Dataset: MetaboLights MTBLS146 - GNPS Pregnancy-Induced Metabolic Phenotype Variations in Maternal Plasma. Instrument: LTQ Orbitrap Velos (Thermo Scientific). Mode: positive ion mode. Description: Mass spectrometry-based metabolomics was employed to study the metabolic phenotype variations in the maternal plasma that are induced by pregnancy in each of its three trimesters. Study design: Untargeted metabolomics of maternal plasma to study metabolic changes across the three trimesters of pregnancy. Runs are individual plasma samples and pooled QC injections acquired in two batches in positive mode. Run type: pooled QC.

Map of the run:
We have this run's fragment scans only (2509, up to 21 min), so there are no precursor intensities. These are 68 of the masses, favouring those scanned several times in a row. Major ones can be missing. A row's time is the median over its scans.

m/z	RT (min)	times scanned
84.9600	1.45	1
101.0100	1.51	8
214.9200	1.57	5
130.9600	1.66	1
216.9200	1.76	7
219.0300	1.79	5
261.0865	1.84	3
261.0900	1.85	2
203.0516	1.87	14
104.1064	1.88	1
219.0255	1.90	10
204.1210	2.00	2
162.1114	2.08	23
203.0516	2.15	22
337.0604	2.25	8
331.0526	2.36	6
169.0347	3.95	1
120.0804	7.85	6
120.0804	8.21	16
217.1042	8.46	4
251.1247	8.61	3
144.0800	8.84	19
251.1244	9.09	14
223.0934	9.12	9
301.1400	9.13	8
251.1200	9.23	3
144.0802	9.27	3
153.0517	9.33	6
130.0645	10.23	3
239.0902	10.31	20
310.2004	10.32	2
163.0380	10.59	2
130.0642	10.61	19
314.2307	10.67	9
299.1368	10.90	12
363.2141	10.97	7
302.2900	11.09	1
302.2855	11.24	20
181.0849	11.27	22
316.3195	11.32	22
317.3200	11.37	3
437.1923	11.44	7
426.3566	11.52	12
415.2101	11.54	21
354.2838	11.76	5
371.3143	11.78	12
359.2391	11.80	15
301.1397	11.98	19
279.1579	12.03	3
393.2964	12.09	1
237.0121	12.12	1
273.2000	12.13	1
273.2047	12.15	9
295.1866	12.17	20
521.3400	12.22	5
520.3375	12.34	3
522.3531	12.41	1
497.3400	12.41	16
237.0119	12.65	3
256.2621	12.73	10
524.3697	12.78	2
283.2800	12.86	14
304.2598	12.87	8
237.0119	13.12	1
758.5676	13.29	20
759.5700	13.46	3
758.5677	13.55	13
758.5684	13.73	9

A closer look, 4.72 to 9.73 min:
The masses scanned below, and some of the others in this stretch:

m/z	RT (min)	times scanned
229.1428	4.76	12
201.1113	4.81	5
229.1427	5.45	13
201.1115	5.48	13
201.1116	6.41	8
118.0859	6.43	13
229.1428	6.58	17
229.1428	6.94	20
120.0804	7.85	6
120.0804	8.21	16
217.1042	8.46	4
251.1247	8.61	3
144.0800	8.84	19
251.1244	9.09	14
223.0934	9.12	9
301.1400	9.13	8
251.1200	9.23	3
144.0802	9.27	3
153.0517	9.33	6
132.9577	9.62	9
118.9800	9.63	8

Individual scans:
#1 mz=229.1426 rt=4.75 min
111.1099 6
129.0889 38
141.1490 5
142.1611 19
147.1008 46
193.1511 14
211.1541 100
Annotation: Tentative composition C12H21O4+. A better scan would help confirm this. Some main peaks are unassigned, so the spectrum may be mixed.

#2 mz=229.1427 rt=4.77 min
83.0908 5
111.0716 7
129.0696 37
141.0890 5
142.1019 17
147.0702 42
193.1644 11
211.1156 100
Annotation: Tentative composition C12H21O4+. A better scan would help confirm this. Some main peaks are unassigned, so the spectrum may be mixed.

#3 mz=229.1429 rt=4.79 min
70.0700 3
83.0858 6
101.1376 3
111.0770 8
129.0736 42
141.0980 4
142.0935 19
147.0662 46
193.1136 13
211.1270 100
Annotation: Tentative composition C12H21O4+. A better scan would help confirm this. Some main peaks are unassigned, so the spectrum may be mixed.

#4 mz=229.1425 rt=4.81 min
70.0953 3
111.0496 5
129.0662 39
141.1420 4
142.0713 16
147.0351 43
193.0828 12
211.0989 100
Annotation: Tentative composition C12H21O4+. A better scan would help confirm this. Some main peaks are unassigned, so the spectrum may be mixed.

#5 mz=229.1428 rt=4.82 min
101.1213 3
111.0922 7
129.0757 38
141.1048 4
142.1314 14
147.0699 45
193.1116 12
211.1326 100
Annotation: Tentative composition C12H21O4+. A better scan would help confirm this. Some main peaks are unassigned, so the spectrum may be mixed.

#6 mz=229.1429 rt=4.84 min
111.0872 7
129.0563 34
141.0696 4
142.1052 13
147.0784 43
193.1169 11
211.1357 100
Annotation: C12H21O4+; most likely C12H20O4 as [M+H]+. No structure assigned. Some main peaks are unassigned, so the spectrum may be mixed.

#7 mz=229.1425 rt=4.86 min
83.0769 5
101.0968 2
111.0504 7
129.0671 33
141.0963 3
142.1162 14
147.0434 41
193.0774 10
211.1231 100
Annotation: Tentative composition C12H21O4+. A better scan would help confirm this. Some main peaks are unassigned, so the spectrum may be mixed.

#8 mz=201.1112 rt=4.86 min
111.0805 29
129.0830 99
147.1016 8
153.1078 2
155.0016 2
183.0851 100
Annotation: Tentative composition C10H17O4+. A better scan would help confirm this. Some main peaks are unassigned, so the spectrum may be mixed.

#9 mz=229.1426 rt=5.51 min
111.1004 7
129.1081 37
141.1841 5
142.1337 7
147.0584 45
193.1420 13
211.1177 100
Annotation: Composition C12H21O4+; not identified further. A better scan would help confirm this. Some main peaks are unassigned, so the spectrum may be mixed.

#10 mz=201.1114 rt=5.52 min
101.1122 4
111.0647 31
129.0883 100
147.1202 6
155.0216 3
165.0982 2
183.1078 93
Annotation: Tentative composition C10H17O4+. A better scan would help confirm this. Some main peaks are unassigned, so the spectrum may be mixed.

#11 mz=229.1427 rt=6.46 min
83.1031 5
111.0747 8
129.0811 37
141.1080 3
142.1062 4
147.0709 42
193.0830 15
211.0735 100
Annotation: Composition C12H21O4+; not identified further. A better scan would help confirm this. Some main peaks are unassigned, so the spectrum may be mixed.

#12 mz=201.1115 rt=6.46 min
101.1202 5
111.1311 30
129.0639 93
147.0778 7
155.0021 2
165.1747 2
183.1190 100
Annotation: Tentative composition C10H17O4+. A better scan would help confirm this. Some main peaks are unassigned, so the spectrum may be mixed.

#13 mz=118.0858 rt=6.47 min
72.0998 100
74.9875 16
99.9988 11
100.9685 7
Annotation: Tentative composition C5H12NO2+. Some main peaks are unassigned, so the spectrum may be mixed.

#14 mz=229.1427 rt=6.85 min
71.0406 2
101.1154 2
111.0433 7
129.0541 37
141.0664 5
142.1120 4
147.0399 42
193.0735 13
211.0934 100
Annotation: Tentative composition C12H21O4+. A better scan would help confirm this. Some main peaks are unassigned, so the spectrum may be mixed.

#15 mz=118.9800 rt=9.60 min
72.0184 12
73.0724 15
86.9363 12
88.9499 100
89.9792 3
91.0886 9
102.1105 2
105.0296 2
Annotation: Likely inorganic or metal-containing ion. A better scan would help confirm this.

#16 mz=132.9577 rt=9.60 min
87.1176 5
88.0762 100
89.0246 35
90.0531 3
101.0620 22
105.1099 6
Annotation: Likely inorganic or metal-containing ion. A better scan would help confirm this.

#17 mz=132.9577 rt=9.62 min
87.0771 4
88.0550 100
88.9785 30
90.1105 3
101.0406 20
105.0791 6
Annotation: Likely inorganic or metal-containing ion. A better scan would help confirm this.

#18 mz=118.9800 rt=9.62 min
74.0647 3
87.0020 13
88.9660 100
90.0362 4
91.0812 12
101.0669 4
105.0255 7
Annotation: Likely inorganic or metal-containing ion. A better scan would help confirm this.

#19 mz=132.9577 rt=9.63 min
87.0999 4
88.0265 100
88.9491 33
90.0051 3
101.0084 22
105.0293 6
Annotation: Likely inorganic or metal-containing ion. A better scan would help confirm this.

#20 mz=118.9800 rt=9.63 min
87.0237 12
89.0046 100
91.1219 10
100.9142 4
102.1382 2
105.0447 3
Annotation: Likely inorganic or metal-containing ion. A better scan would help confirm this.

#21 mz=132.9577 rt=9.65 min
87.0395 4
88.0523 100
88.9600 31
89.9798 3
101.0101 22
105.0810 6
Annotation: Likely inorganic or metal-containing ion. A better scan would help confirm this.

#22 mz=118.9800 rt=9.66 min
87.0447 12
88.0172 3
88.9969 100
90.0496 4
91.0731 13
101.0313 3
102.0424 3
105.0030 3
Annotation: Likely inorganic or metal-containing ion. A better scan would help confirm this.

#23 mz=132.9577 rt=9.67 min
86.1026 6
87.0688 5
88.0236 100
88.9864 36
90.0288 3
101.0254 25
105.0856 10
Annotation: Likely inorganic or metal-containing ion. A better scan would help confirm this.

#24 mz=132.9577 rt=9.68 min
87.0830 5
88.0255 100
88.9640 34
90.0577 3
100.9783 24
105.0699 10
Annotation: Likely inorganic or metal-containing ion. A better scan would help confirm this.

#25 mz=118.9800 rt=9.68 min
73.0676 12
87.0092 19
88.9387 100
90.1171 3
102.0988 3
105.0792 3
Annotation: Likely inorganic or metal-containing ion. A better scan would help confirm this.

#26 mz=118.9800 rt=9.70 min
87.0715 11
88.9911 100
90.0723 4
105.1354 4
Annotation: Likely inorganic or metal-containing ion. A better scan would help confirm this.

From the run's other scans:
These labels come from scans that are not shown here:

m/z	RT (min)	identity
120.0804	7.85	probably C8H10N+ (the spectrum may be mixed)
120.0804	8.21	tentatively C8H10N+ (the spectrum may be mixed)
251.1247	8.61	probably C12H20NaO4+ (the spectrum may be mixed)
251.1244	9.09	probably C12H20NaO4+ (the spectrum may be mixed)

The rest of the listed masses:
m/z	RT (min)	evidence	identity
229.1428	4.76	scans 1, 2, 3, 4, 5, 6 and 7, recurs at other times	probably C12H20O4 [M+H]+ (the spectrum may be mixed) (perhaps background, or a peak's tail)
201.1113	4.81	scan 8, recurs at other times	tentatively C10H17O4+ (the spectrum may be mixed) (perhaps background, or a peak's tail)
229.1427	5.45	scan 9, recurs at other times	probably C12H21O4+ (the spectrum may be mixed) (perhaps background, or a peak's tail)
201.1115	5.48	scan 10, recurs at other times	tentatively C10H17O4+ (the spectrum may be mixed) (perhaps background, or a peak's tail)
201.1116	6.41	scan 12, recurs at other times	tentatively C10H17O4+ (the spectrum may be mixed) (perhaps background, or a peak's tail)
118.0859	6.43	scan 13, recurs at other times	tentatively C5H12NO2+ (the spectrum may be mixed) (perhaps background, or a peak's tail)
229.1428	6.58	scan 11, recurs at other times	probably C12H21O4+ (the spectrum may be mixed) (perhaps background, or a peak's tail)
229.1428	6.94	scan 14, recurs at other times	tentatively C12H21O4+ (the spectrum may be mixed) (perhaps background, or a peak's tail)
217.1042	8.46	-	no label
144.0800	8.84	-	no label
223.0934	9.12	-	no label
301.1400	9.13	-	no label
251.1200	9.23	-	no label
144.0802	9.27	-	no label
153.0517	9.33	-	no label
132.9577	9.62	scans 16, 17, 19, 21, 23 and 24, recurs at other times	probably an inorganic or metal-containing ion (perhaps background, or a peak's tail)
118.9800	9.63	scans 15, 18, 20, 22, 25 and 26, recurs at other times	probably an inorganic or metal-containing ion (perhaps background, or a peak's tail)